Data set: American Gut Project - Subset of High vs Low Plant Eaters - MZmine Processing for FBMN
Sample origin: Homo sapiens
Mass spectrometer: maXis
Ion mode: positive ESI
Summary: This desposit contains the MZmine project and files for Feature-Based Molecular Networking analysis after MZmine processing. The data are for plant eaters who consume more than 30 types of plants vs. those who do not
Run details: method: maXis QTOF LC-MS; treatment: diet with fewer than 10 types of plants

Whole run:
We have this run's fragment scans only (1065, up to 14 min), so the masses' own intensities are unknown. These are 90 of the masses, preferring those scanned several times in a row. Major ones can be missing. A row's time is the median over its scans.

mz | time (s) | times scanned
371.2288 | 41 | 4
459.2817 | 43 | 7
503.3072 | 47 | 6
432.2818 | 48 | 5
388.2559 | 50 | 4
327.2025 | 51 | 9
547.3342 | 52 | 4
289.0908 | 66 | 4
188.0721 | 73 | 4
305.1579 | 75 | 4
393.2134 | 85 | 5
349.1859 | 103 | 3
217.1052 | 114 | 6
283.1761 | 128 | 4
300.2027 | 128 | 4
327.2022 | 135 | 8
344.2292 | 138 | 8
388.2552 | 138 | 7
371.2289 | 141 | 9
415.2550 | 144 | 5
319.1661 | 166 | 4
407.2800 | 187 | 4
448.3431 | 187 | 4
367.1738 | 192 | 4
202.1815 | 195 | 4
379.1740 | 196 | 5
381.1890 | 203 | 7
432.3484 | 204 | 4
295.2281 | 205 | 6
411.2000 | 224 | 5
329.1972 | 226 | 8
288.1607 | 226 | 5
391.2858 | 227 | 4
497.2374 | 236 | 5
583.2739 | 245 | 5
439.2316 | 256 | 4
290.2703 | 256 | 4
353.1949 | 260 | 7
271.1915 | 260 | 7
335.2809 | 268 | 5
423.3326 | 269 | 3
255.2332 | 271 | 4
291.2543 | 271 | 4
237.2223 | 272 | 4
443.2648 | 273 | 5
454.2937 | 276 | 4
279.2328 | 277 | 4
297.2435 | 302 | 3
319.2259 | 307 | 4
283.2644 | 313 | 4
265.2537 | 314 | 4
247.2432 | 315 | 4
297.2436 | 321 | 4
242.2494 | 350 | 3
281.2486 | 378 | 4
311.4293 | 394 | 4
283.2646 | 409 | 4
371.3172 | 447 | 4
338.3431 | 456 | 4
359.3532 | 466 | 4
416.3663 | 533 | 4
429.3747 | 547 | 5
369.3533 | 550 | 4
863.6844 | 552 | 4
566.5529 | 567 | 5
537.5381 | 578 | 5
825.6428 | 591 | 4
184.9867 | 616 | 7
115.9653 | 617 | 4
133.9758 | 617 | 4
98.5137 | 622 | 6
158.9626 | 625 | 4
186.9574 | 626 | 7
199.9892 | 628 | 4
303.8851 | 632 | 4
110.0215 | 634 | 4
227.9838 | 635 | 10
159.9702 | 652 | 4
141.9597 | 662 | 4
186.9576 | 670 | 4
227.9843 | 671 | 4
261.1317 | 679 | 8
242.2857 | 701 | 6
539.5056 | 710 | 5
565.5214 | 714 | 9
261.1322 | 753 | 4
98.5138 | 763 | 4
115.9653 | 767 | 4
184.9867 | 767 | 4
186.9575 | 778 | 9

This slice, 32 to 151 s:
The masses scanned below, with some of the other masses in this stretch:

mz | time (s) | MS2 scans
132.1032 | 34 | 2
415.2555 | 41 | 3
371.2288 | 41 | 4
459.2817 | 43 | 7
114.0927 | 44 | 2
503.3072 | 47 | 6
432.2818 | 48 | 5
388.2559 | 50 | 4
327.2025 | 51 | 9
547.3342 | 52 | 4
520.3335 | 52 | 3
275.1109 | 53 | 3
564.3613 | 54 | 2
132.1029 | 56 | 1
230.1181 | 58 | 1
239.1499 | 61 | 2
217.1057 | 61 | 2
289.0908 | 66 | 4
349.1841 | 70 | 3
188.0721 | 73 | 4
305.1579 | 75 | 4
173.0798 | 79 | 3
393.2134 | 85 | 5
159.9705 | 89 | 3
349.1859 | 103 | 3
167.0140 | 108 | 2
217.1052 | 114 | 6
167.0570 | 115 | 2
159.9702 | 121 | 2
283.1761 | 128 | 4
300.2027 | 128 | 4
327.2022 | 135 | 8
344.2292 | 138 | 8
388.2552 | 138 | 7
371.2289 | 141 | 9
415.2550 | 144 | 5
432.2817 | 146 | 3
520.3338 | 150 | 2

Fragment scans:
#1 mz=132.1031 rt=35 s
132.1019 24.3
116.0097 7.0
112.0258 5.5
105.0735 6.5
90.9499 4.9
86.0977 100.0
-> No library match. No confident formula. Mass differences fit CH2O2 to 86.0977. By mass alone: 86.0977 C5H12N+. Commonly read as 86.0977 (leucine or isoleucine immonium), though other structures fit.

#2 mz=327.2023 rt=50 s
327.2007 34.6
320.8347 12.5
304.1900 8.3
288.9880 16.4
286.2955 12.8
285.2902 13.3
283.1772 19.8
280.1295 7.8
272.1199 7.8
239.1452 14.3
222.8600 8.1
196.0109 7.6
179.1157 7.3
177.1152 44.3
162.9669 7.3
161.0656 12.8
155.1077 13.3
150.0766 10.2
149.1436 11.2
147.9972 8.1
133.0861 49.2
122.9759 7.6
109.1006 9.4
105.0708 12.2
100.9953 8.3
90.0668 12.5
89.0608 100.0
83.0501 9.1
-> Best structure, with high confidence: heptaethylene glycol, OCCOCCOCCOCCOCCOCCOCCO (C14H30O8, [M+H]+). Likely class: Organooxygen compounds.
Candidates for C14H30O8 [M+H]+, with the chance of each:
  heptaethylene glycol, OCCOCCOCCOCCOCCOCCOCCO, p=1.00
  other, p=0.00
Assigned peaks:
  327.2007 C14H31O8+ (precursor)
  283.1772 C12H27O7+ (C2H4O lost)
  155.1077 C9H15O2+
  133.0861 C6H13O3+ (piece *CCOCCOCCO)
  105.0708 C8H9+
  89.0608 C4H9O2+ (piece *CCOCCO)
  83.0501 C5H7O+

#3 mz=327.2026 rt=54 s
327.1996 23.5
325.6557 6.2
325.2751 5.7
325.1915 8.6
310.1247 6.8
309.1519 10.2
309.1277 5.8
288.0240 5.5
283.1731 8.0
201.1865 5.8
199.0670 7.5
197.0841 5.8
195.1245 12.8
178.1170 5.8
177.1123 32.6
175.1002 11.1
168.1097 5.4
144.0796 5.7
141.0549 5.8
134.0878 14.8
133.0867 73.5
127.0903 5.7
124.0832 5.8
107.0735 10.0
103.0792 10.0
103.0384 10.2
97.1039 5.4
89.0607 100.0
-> Best structure, with high confidence: heptaethylene glycol, OCCOCCOCCOCCOCCOCCOCCO (C14H30O8, [M+H]+). Likely class: Organooxygen compounds.
Candidates for C14H30O8 [M+H]+, with the chance of each:
  heptaethylene glycol, OCCOCCOCCOCCOCCOCCOCCO, p=0.93
  other, p=0.07
Assigned peaks:
  201.1865 C12H25O2+
  195.1245 C8H19O5+ (piece *OCCOCCOCCOCCO)
  141.0549 C7H9O3+
  133.0867 C6H13O3+ (piece *CCOCCOCCO)
  89.0607 C4H9O2+ (piece *CCOCCO)

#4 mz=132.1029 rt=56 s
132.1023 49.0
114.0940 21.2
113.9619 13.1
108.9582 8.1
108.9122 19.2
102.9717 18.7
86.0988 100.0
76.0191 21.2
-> Ion formula probably C6H14NO2+. This scan alone may not settle the call.

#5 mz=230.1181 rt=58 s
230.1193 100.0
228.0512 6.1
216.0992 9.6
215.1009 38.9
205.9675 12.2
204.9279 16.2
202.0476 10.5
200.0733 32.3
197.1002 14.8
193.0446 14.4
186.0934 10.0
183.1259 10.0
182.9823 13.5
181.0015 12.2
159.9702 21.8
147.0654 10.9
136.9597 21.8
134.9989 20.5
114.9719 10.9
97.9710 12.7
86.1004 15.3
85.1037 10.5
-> Ion formula probably C14H16NO2+. The call may need more than this one scan. Much of the strong signal is not assigned to this ion.

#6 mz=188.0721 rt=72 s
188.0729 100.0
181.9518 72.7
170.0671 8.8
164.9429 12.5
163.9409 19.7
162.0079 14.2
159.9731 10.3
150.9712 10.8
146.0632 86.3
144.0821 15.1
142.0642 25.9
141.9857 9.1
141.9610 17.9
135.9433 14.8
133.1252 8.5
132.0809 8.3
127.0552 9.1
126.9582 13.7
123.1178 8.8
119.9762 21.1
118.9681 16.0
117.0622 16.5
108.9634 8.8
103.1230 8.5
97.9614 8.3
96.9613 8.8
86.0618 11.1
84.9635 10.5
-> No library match. No confident formula. Mass differences fit C2H2O to 146.0632, CO2 to 144.0821. By mass alone: 144.0821 C10H10N+, 127.0552 C10H7+.

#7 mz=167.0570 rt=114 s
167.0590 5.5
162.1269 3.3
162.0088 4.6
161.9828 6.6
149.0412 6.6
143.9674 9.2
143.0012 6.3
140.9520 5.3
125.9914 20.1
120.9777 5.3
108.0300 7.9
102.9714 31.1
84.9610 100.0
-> Ion formula probably C6H7N4O2+. The call may need more than this one scan. Much of the strong signal is not assigned to this ion.

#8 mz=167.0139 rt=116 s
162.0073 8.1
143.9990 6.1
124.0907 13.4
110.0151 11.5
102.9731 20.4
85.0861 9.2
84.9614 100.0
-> Reads as calcium adduct ion (CaC5H7N2O2+).

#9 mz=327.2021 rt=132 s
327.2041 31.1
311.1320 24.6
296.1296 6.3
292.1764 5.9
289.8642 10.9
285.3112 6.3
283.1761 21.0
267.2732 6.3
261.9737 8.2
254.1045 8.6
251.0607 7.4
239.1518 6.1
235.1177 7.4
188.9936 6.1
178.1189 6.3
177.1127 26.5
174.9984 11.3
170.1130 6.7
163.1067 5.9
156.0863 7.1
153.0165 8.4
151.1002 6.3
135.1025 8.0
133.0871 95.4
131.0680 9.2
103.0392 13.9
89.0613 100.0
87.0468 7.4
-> Best structure, with high confidence: heptaethylene glycol, OCCOCCOCCOCCOCCOCCOCCO (C14H30O8, [M+H]+). Likely class: Organooxygen compounds.
Candidates for C14H30O8 [M+H]+, with the chance of each:
  heptaethylene glycol, OCCOCCOCCOCCOCCOCCOCCO, p=1.00
  other, p=0.00
Assigned peaks:
  327.2041 C14H31O8+ (precursor)
  239.1518 C10H23O6+ (piece *OCCOCCOCCOCCOCCO)
  177.1127 C8H17O4+ (piece *CCOCCOCCOCCO)
  135.1025 C6H15O3+ (piece *CCOCCOCCO)
  133.0871 C6H13O3+ (piece *CCOCCOCCO)
  103.0392 C4H7O3+
  89.0613 C4H9O2+ (piece *CCOCCO)

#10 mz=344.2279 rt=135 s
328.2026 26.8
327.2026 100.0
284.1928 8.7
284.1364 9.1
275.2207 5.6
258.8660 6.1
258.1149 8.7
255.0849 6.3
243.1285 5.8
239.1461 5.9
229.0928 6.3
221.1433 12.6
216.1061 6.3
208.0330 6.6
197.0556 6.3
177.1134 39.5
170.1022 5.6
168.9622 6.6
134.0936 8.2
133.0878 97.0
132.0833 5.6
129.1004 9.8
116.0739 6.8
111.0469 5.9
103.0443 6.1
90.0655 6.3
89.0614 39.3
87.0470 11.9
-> Comes out with scan 9, and the two masses fit one molecule, C14H30O8, as [M+H]+ there and [M+NH4]+ here. That would make the ion C14H34NO8+.

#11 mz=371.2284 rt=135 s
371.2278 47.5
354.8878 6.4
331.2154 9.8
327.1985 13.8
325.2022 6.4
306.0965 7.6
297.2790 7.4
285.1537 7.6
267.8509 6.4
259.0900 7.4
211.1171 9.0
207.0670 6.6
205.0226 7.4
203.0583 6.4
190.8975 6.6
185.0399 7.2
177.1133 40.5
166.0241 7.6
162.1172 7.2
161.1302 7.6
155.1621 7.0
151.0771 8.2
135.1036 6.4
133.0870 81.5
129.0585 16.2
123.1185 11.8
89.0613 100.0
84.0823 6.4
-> Ion formula probably C16H35O9+.
Assigned peaks:
  371.2278 C16H35O9+ (precursor)
  177.1133 C8H17O4+
  151.0771 C9H11O2+
  135.1036 C6H15O3+
  133.0870 C6H13O3+
  123.1185 C9H15+
  89.0613 C4H9O2+

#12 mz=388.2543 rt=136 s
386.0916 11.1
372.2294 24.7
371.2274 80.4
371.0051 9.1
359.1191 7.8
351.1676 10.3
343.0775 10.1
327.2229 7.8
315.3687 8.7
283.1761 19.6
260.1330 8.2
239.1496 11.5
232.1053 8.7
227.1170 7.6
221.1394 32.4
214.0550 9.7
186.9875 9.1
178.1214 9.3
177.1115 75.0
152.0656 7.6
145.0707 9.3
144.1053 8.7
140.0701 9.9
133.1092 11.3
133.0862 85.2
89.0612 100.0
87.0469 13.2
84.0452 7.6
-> [M+NH4]+ of C16H34O9, probably Octaethylene glycol, OCCOCCOCCOCCOCCOCCOCCOCCO.

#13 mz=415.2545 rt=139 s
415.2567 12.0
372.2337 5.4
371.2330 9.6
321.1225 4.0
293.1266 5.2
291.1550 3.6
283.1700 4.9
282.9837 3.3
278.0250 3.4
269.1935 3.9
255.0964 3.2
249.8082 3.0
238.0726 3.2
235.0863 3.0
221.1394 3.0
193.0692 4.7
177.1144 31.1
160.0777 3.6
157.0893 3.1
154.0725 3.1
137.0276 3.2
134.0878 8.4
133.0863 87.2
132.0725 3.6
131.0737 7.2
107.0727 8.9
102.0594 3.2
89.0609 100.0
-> [M+H]+ of C18H38O10, probably Nonaethylene glycol, OCCOCCOCCOCCOCCOCCOCCOCCOCCO. Likely class: Organooxygen compounds. This scan alone may not settle the call.
Candidates for C18H38O10 [M+H]+, with the chance of each:
  Nonaethylene glycol, OCCOCCOCCOCCOCCOCCOCCOCCOCCO, p=0.87
  other, p=0.13
Assigned peaks:
  415.2567 C18H39O10+ (precursor)
  177.1144 C8H17O4+ (piece *CCOCCOCCOCCO)
  133.0863 C6H13O3+ (piece *CCOCCOCCO)
  89.0609 C4H9O2+ (piece *CCOCCO)

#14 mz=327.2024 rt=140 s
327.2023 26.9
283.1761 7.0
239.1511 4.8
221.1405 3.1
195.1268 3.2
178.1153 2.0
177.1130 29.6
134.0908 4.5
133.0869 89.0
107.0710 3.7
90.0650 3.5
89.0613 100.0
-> [M+H]+ of C14H30O8: heptaethylene glycol, OCCOCCOCCOCCOCCOCCOCCO, or an isomer much like it. Likely class: Organooxygen compounds.
Candidates for C14H30O8 [M+H]+, with the chance of each:
  heptaethylene glycol, OCCOCCOCCOCCOCCOCCOCCO, p=0.48
  other, p=0.52
Assigned peaks:
  327.2023 C14H31O8+ (precursor)
  239.1511 C10H23O6+ (C4H8O2 lost)
  177.1130 C8H17O4+
  133.0869 C6H13O3+
  89.0613 C4H9O2+

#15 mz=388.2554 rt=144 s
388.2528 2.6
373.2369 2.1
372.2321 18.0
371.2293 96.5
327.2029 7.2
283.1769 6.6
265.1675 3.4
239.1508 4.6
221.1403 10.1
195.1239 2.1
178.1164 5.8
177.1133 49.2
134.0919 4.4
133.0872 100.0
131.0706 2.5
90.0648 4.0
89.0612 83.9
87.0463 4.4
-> Best structure, with high confidence: Octaethylene glycol, OCCOCCOCCOCCOCCOCCOCCOCCO (C16H34O9, [M+NH4]+). Likely class: Organooxygen compounds.
Candidates for C16H34O9 [M+NH4]+, with the chance of each:
  Octaethylene glycol, OCCOCCOCCOCCOCCOCCOCCOCCO, p=0.91
  other, p=0.09
Assigned peaks:
  388.2528 C16H38NO9+ (precursor)
  371.2293 C16H35O9+ (NH3 lost)
  327.2029 C14H31O8+ (piece *OCCOCCOCCOCCOCCOCCOCCO)
  283.1769 C12H27O7+ (piece *OCCOCCOCCOCCOCCOCCO)
  239.1508 C10H23O6+ (piece *OCCOCCOCCOCCOCCO)
  177.1133 C8H17O4+ (piece *CCOCCOCCOCCO)
  133.0872 C6H13O3+ (piece *CCOCCOCCO)
  89.0612 C4H9O2+ (piece *CCOCCO)

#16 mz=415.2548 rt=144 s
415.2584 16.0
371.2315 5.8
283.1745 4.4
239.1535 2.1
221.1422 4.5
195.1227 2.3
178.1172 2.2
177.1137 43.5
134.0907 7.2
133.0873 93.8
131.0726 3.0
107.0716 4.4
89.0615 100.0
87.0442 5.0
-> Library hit: Nonaethylene glycol; C18H38O10; [M+H]+; OCCOCCOCCOCCOCCOCCOCCOCCOCCO. Compound class: Organic oxygen compounds / Organooxygen compounds.
Assigned peaks:
  415.2584 C18H39O10+ (precursor)
  371.2315 C16H35O9+ (C2H4O lost)
  177.1137 C8H17O4+ (piece *CCOCCOCCOCCO)
  133.0873 C6H13O3+ (piece *CCOCCOCCO)
  107.0716 C4H11O3+ (piece *OCCOCCO)
  87.0442 C4H7O2+

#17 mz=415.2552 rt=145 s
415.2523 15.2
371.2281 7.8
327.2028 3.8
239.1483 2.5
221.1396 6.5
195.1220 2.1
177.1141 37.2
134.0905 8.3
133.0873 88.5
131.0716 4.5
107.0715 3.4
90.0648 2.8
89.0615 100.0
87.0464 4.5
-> Neutral formula C18H38O10 ([M+H]+); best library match Nonaethylene glycol, SMILES OCCOCCOCCOCCOCCOCCOCCOCCOCCO. Class: Organic oxygen compounds > Organooxygen compounds.
Assigned peaks:
  415.2523 C18H39O10+ (precursor)
  327.2028 C14H31O8+ (piece *OCCOCCOCCOCCOCCOCCOCCO)
  221.1396 C10H21O5+ (piece *CCOCCOCCOCCOCCO)
  177.1141 C8H17O4+ (piece *CCOCCOCCOCCO)
  133.0873 C6H13O3+ (piece *CCOCCOCCO)
  131.0716 C6H11O3+
  107.0715 C4H11O3+ (piece *OCCOCCO)

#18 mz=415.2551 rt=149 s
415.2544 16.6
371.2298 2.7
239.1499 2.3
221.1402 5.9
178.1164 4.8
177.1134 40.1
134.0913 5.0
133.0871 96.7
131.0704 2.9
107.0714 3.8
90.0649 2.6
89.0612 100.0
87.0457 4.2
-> [M+H]+ of Nonaethylene glycol (C18H38O10); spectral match. OCCOCCOCCOCCOCCOCCOCCOCCOCCO. Class: Organic oxygen compounds > Organooxygen compounds.
Assigned peaks:
  415.2544 C18H39O10+ (precursor)
  371.2298 C16H35O9+ (C2H4O lost)
  239.1499 C10H23O6+ (piece *OCCOCCOCCOCCOCCO)
  221.1402 C10H21O5+ (piece *CCOCCOCCOCCOCCO)
  177.1134 C8H17O4+ (piece *CCOCCOCCOCCO)
  133.0871 C6H13O3+ (piece *CCOCCOCCO)
  131.0704 C6H11O3+
  107.0714 C4H11O3+ (piece *OCCOCCO)
  89.0612 C4H9O2+ (piece *CCOCCO)
  87.0457 C4H7O2+

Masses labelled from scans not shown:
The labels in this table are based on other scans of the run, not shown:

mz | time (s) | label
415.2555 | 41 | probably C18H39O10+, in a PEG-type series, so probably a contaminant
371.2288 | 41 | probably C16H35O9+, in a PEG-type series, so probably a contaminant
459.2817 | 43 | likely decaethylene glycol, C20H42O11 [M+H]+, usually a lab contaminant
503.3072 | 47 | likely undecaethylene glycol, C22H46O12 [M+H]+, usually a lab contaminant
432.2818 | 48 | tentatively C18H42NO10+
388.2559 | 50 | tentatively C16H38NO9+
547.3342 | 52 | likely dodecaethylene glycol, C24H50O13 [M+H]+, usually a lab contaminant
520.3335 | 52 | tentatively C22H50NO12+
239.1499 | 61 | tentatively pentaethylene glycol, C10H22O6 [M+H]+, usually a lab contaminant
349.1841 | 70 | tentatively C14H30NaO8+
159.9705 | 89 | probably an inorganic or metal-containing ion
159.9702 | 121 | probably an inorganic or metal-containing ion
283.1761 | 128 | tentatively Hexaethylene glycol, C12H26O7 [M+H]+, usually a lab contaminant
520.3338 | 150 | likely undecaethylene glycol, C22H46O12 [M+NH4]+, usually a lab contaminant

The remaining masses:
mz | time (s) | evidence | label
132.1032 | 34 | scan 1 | no label
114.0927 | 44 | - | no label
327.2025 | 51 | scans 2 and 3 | heptaethylene glycol, C14H30O8 [M+H]+, usually a lab contaminant
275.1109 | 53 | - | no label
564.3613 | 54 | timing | probably [M+NH4]+ of the molecule that gives 547.3342 (likely dodecaethylene glycol), usually a lab contaminant
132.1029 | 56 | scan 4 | tentatively C6H14NO2+
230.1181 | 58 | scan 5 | tentatively C14H16NO2+ (the spectrum may be mixed)
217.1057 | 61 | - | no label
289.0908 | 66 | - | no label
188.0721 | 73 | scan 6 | no label
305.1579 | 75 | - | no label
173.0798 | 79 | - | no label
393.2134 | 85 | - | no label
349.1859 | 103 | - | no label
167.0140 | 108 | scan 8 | probably a calcium adduct ion
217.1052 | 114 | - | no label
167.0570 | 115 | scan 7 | tentatively C6H7N4O2+ (the spectrum may be mixed)
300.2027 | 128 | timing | probably [M+NH4]+ of the molecule that gives 283.1761 (tentatively Hexaethylene glycol), usually a lab contaminant
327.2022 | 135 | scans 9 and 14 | heptaethylene glycol, C14H30O8 [M+H]+, usually a lab contaminant
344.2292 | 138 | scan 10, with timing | probably [M+NH4]+ of the molecule that gives 327.2022 (heptaethylene glycol), usually a lab contaminant
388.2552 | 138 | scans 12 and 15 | likely Octaethylene glycol, C16H34O9 [M+NH4]+, usually a lab contaminant
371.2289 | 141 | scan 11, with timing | probably [M+H]+ of the molecule that gives 388.2552 (likely Octaethylene glycol), usually a lab contaminant
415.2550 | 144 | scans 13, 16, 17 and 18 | likely Nonaethylene glycol, C18H38O10 [M+H]+, usually a lab contaminant
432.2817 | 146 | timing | probably [M+NH4]+ of the molecule that gives 415.2550 (likely Nonaethylene glycol), usually a lab contaminant

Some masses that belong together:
- At 52 s, 2 masses probably come from one molecule, likely dodecaethylene glycol (C24H50O13), usually a lab contaminant: 547.3342 [M+H]+ and 564.3613 [M+NH4]+.
- At 128 s, 2 masses probably come from one molecule, tentatively Hexaethylene glycol (C12H26O7), usually a lab contaminant: 283.1761 [M+H]+ and 300.2027 [M+NH4]+.
- At 135 s, 2 masses probably come from one molecule, heptaethylene glycol (C14H30O8), usually a lab contaminant: 327.2022 [M+H]+ and 344.2292 [M+NH4]+.
- At 138 s, 2 masses probably come from one molecule, likely Octaethylene glycol (C16H34O9), usually a lab contaminant: 388.2552 [M+NH4]+ and 371.2289 [M+H]+.
- At 144 s, 2 masses probably come from one molecule, likely Nonaethylene glycol (C18H38O10), usually a lab contaminant: 415.2550 [M+H]+ and 432.2817 [M+NH4]+.